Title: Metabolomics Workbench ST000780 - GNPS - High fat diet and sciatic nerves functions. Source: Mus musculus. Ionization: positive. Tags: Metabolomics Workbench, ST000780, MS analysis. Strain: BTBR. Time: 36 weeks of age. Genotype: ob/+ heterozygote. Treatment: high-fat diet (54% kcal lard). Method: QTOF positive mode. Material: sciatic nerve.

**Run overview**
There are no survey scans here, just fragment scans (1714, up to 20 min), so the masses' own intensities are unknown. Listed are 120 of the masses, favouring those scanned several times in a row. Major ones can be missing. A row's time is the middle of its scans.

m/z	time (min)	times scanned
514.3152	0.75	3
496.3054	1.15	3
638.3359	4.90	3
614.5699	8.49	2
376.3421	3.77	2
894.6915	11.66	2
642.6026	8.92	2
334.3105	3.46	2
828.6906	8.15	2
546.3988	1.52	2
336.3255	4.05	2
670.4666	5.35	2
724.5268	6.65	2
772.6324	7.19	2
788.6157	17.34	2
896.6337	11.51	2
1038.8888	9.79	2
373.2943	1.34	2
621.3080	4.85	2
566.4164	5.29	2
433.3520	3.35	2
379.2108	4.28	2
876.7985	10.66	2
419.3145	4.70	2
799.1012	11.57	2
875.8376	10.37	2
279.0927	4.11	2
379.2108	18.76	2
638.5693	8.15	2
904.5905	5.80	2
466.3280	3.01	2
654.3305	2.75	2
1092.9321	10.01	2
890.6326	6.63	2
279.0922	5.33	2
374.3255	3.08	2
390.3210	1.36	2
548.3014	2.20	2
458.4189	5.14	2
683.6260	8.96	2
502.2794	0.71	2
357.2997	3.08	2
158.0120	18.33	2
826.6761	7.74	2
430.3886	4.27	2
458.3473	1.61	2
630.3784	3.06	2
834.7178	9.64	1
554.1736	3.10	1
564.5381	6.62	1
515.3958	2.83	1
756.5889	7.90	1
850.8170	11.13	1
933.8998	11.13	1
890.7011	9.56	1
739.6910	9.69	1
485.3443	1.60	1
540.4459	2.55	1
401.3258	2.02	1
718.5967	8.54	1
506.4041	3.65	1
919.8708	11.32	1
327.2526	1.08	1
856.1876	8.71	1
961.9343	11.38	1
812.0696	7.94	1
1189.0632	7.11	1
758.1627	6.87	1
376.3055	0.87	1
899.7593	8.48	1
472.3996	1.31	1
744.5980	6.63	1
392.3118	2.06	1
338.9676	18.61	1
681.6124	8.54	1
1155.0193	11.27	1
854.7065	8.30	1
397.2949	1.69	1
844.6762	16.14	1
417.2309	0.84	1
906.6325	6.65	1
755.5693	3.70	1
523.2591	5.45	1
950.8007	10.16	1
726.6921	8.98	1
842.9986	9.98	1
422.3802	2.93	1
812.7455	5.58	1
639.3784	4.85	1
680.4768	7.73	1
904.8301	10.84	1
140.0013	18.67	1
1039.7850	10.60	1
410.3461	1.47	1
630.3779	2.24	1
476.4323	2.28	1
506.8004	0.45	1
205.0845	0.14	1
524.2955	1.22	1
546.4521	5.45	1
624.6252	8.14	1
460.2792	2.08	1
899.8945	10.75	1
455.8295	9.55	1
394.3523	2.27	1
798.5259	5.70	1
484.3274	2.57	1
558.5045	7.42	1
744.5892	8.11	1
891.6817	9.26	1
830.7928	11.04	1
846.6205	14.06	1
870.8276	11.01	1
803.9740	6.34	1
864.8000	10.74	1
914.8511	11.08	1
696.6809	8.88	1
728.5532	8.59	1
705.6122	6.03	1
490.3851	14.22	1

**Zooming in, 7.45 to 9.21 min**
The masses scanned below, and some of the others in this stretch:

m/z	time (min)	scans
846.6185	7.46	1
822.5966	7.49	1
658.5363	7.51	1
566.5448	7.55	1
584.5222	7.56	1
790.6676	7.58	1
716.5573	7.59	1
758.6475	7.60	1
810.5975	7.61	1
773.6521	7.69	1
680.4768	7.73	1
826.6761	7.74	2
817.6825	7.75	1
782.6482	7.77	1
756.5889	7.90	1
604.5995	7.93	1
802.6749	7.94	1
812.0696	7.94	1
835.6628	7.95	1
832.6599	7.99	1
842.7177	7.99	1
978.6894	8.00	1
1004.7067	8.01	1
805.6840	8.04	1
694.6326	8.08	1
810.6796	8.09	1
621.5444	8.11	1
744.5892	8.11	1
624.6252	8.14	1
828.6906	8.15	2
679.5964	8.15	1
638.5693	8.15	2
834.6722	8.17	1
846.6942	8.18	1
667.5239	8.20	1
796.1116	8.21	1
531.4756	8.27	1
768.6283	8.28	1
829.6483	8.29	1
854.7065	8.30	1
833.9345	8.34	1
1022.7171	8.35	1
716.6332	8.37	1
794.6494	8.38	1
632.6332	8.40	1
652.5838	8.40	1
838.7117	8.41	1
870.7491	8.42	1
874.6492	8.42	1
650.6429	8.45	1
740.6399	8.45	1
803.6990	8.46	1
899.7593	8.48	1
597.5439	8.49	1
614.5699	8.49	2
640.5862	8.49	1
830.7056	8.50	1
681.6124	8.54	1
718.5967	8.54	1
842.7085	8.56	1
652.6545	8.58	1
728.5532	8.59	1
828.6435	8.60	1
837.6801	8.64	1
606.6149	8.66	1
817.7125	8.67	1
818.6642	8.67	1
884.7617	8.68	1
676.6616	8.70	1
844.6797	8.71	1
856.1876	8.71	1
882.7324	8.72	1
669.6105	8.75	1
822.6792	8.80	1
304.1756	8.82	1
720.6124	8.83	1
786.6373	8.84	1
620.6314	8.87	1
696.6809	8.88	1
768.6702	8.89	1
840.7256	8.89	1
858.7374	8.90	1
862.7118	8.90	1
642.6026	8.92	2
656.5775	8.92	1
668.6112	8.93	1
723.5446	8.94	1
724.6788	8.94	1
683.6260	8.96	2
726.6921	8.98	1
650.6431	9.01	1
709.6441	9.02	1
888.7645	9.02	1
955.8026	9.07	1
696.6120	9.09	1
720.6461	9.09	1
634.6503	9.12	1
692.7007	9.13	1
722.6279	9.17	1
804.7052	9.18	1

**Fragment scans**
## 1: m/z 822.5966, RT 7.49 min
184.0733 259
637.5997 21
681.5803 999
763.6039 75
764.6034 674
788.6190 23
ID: Losses from the precursor: C2H8NO4P to 681.5803. The ion is C47H85NO8P+.

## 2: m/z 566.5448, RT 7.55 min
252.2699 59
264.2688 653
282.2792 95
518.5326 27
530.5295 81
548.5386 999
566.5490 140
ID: Losses from the precursor: H2O to 548.5386. Tentatively the lipid Cer 36:1;O2 (C36H71NO3, [M+H]+). Estimated probability 0.56.

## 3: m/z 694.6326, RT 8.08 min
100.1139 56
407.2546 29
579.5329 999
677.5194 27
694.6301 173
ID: Ranked ion formulas (unconfirmed): C43H84NO5+ 0.36.

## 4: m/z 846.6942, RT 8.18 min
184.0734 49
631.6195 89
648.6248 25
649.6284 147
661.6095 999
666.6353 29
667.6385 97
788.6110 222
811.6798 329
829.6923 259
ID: The ion is C48H96NO10+.

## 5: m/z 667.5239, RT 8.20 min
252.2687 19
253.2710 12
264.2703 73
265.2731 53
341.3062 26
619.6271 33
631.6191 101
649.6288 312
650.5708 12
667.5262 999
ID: The ion is C41H72NaO5+. This ion alone may not settle the call.

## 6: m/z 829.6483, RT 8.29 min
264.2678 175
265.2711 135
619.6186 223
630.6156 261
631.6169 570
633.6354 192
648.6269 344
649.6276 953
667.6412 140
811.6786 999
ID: Tentative composition C49H90NaO8+. This ion alone may not settle the call. Estimated probability 0.79.

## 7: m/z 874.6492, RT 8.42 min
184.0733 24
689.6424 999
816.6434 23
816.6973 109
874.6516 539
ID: The ion is C48H93NO10P+. Estimated probability 1.00.

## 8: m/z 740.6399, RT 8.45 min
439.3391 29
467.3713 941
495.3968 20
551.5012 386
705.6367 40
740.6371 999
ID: Tentative composition C44H86NO7+. This scan alone may not settle the call.

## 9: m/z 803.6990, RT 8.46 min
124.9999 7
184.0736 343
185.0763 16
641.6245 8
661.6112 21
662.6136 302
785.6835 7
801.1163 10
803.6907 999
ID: Fragments are those of a sphingomyelin. Mass fits SM 41:0;O2, C46H95N2O6P, as [M+H]+.

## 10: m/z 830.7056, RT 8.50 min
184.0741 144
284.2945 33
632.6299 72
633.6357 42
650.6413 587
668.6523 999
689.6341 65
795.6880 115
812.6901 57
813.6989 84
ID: The ion is C48H96NO9+. Estimated probability 0.96. Likely class: Sphingolipids.

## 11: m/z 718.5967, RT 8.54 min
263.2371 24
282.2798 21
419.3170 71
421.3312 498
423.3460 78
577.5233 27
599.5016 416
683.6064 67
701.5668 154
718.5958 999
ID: Ion C44H80NO6+, likely [M+NH4]+ of C44H76O6; structure open. Estimated probability 0.81.

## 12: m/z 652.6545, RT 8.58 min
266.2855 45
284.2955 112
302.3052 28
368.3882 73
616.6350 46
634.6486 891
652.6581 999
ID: Lipid Cer 42:0;O2 (C42H85NO3, [M+H]+), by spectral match. Compound class: ceramide.

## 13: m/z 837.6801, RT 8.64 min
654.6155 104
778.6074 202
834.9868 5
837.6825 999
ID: Lipid SM 42:1;O2 (C47H95N2O6P, [M+Na]+); chains and positions are not fixed. Estimated probability 0.94.

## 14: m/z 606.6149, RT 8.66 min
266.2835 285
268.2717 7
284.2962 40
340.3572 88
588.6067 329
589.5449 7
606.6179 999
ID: The ion is C40H80NO2+. Estimated probability 1.00. Likely class: Sphingolipids.

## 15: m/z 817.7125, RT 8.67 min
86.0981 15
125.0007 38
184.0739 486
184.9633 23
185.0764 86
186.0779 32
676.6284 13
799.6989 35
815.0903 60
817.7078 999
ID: SM 42:0;O2, C47H97N2O6P, [M+H]+; sphingomyelin by its class-specific fragments. Only the total of carbons and double bonds is known.

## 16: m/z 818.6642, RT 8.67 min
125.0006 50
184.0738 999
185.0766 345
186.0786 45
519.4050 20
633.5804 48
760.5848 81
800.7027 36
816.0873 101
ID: Level 3: PC 38:0 | C46H92NO8P | [M+H]+.

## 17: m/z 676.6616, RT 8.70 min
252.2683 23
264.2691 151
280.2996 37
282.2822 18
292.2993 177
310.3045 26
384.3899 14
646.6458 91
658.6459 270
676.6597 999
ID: Fragments are those of a ceramide. Mass fits Cer 44:2;O2, C44H85NO3, as [M+H]+.

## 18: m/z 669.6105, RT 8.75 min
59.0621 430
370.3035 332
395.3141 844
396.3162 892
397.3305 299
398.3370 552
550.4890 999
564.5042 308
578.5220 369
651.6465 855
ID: Tentative composition C40H81N2O5+. This ion alone may not settle the call.

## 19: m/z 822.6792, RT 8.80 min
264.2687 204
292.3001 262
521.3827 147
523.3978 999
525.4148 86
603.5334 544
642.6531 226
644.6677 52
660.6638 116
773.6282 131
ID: The ion is C49H92NO8+. Estimated probability 0.99.

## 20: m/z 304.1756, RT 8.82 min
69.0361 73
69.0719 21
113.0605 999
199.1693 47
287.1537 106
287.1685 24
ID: Tentative composition C14H26NO6+. The call may need more than this one scan. Estimated probability 0.57.
Ranked candidates for C14H22O6 [M+NH4]+: C=C(C)C(=O)OCCOCCOCCOC(=O)C(=C)C, p=0.33; something else, p=0.67

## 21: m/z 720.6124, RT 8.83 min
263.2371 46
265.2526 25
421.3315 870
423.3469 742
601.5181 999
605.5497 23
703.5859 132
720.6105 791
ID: Ion C44H82NO6+, likely [M+NH4]+ of C44H78O6; structure open. Estimated probability 0.99. Likely class: Glycerolipids.

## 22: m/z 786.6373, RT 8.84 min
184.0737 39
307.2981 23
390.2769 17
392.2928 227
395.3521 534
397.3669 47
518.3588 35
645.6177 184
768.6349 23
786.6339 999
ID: The ion is C45H89NO7P+. Estimated probability 1.00. Likely class: Glycerophospholipids.

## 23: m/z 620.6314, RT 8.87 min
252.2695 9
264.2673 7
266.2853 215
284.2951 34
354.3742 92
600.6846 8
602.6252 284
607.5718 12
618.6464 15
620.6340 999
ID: The ion is C41H82NO2+. Estimated probability 1.00. Likely class: Sphingolipids.
Ranked candidates for C41H81NO2 [M+H]+: CCCCCCCCCCCCCC=CC(O)C(C)NC(=O)CCCCCCCCCCCCCCCCCCCCCC (in silico), p=0.21; something else, p=0.79

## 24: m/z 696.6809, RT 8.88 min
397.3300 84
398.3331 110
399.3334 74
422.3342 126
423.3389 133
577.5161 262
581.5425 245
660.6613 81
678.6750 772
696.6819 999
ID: Losses from the precursor: H2O to 678.6750, 2 H2O to 660.6613.

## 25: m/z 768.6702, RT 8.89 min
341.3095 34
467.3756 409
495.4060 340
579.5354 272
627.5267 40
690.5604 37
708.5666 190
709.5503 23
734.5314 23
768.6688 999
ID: Tentative composition C46H90NO7+.

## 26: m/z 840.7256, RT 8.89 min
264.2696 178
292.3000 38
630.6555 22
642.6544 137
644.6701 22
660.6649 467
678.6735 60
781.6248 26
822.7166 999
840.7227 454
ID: Ion C50H98NO8+, likely [M+H]+ of C50H97NO8; structure open. Estimated probability 0.99. Likely class: Sphingolipids.

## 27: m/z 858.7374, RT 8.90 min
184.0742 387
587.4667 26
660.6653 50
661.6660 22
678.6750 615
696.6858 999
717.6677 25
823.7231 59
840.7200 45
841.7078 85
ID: Losses from the precursor: C6H10O5 to 696.6858, C6H12O6 to 678.6750.

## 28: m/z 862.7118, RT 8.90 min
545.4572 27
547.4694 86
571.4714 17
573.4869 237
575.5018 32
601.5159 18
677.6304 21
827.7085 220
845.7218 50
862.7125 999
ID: Comes out with scan 26, and the two masses fit one molecule, C50H97NO8, as [M+H]+ there and [M+Na]+ here. Probably HexCer 44:1;O2, C50H97NO8, as [M+Na]+. This ion alone may not settle the call. Estimated probability 0.89.

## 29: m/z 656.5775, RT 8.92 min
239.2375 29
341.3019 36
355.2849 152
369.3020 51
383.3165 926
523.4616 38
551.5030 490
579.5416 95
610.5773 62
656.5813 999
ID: Ion C39H78NO6+, likely [M+NH4]+ of C39H74O6; structure open. Estimated probability 0.97. Likely class: Glycerolipids.

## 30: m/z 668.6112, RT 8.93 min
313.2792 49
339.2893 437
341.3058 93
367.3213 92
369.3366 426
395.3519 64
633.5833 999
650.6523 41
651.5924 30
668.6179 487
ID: Ion C41H82NO5+, likely [M+NH4]+ of C41H78O5; structure open. Estimated probability 0.99. Likely class: Glycerolipids.

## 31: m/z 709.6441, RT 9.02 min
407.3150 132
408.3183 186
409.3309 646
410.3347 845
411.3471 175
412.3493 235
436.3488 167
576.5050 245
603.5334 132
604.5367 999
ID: Tentative composition C43H85N2O5+. This ion alone may not settle the call.

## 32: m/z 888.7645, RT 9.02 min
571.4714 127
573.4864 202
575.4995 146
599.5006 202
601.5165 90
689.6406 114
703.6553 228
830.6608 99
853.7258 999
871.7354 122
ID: Ion C55H102NO7+, likely [M+NH4]+ of C55H98O7; structure open. Estimated probability 0.87. Likely class: Glycerolipids. This scan alone may not settle the call.

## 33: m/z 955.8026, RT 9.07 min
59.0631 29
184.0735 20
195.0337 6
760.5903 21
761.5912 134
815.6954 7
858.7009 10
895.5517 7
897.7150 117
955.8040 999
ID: Tentative composition C59H107N2O7+. This ion alone may not settle the call.

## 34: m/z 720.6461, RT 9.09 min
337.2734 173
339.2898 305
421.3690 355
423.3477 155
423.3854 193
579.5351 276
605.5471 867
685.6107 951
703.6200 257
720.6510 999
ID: DG 42:3, C45H82O5, [M+NH4]+; diacylglycerol by its class-specific fragments.

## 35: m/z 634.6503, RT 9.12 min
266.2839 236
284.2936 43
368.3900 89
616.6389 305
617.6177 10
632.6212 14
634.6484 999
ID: The ion is C42H84NO2+. Estimated probability 1.00.

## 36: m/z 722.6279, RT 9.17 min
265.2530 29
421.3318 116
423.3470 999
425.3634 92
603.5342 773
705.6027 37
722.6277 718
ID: Ion C44H84NO6+, likely [M+NH4]+ of C44H80O6; structure open. Estimated probability 0.99. Likely class: Glycerolipids.

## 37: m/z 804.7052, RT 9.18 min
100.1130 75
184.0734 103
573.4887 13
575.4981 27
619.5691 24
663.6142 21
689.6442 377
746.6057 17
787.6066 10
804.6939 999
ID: Tentative composition C50H94NO6+.

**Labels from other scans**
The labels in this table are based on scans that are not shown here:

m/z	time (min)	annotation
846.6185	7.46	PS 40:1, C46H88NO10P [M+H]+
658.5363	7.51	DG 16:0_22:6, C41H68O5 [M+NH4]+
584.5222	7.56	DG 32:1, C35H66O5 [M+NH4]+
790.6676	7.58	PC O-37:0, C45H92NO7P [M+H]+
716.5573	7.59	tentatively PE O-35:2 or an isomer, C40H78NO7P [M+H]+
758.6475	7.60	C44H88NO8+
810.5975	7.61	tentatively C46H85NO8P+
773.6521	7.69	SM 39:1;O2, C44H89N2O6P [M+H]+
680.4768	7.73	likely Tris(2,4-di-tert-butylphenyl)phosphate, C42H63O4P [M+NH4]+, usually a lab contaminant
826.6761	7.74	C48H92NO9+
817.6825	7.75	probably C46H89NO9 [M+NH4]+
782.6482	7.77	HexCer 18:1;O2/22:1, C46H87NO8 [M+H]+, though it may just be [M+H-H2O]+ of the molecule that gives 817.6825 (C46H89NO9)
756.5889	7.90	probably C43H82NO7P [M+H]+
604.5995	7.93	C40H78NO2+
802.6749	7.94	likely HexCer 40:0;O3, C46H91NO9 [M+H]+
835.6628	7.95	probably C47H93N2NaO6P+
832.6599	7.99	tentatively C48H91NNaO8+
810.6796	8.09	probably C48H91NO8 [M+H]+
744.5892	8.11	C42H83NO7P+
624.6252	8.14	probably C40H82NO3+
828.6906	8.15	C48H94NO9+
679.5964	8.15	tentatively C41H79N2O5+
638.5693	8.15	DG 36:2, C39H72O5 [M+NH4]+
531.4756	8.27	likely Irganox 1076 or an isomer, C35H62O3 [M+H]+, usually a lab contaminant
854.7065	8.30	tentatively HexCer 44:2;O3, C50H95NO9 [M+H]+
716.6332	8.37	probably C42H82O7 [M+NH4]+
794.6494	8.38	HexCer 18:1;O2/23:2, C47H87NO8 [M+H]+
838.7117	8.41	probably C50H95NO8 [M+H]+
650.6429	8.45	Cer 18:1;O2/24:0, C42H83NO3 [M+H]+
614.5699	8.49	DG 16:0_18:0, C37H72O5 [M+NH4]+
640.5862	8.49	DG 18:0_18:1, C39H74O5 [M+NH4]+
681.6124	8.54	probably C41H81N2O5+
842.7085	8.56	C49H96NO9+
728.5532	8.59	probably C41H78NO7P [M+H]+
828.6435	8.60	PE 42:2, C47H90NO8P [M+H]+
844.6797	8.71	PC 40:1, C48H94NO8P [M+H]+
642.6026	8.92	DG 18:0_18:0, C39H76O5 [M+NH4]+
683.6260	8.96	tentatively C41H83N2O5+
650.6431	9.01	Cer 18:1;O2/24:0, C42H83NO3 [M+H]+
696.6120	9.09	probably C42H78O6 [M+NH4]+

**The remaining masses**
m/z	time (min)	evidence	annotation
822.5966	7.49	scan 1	probably C47H85NO8P+
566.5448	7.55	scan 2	tentatively Cer 36:1;O2, C36H71NO3 [M+H]+
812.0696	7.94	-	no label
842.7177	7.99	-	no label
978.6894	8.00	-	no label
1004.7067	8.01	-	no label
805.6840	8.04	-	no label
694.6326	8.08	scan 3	no label
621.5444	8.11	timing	probably [M+H]+ of the molecule that gives 638.5693 (DG 36:2)
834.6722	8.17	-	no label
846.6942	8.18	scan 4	probably C48H96NO10+
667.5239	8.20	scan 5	probably C41H72NaO5+
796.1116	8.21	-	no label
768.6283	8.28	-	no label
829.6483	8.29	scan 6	tentatively C49H90NaO8+
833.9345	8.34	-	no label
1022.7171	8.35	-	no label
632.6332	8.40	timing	probably [M+H-H2O]+ of the molecule that gives 650.6429 (Cer 18:1;O2/24:0)
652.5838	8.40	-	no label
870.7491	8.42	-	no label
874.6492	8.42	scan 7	C48H93NO10P+
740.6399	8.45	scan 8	tentatively C44H86NO7+
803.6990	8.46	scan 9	SM 41:0;O2, C46H95N2O6P [M+H]+
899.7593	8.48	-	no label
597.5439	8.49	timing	probably [M+H]+ of the molecule that gives 614.5699 (DG 16:0_18:0)
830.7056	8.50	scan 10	C48H96NO9+
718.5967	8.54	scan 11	probably C44H76O6 [M+NH4]+
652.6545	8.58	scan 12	putatively Cer 42:0;O2, C42H85NO3 [M+H]+
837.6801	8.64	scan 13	SM 42:1;O2, C47H95N2O6P [M+Na]+
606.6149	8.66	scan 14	C40H80NO2+
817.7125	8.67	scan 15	SM 42:0;O2, C47H97N2O6P [M+H]+
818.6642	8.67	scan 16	PC 38:0, C46H92NO8P [M+H]+
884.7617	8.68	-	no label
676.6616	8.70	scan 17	Cer 44:2;O2, C44H85NO3 [M+H]+
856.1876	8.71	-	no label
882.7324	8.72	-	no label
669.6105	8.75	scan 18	tentatively C40H81N2O5+
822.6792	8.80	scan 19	C49H92NO8+
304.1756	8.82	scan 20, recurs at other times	tentatively C14H26NO6+ (perhaps background, or a peak's tail)
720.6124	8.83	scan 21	probably C44H78O6 [M+NH4]+
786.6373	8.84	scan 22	C45H89NO7P+
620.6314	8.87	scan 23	C41H82NO2+
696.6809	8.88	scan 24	no label
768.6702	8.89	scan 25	tentatively C46H90NO7+
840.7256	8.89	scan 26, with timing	probably [M+H]+ of the molecule that gives 862.7118 (likely HexCer 44:1;O2)
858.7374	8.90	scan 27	no label
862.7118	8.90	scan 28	likely HexCer 44:1;O2, C50H97NO8 [M+Na]+
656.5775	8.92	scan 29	probably C39H74O6 [M+NH4]+
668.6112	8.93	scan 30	probably C41H78O5 [M+NH4]+
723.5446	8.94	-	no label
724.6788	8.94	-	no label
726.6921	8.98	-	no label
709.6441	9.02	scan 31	tentatively C43H85N2O5+
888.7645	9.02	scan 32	probably C55H98O7 [M+NH4]+
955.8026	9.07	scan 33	tentatively C59H107N2O7+
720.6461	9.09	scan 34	DG 42:3, C45H82O5 [M+NH4]+
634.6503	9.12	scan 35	C42H84NO2+
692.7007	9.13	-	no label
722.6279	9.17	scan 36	probably C44H80O6 [M+NH4]+
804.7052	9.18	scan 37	tentatively C50H94NO6+

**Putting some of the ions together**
- At 8.15 min, 2 masses probably come from one molecule, DG 36:2 (C39H72O5): 638.5693 [M+NH4]+ and 621.5444 [M+H]+.
- At 8.45 min, 2 masses probably come from one molecule, Cer 18:1;O2/24:0 (C42H83NO3): 650.6429 [M+H]+ and 632.6332 [M+H-H2O]+.
- At 8.49 min, 2 masses probably come from one molecule, DG 16:0_18:0 (C37H72O5): 614.5699 [M+NH4]+ and 597.5439 [M+H]+.
- At 8.90 min, 2 masses probably come from one molecule, likely HexCer 44:1;O2 (C50H97NO8): 862.7118 [M+Na]+ and 840.7256 [M+H]+.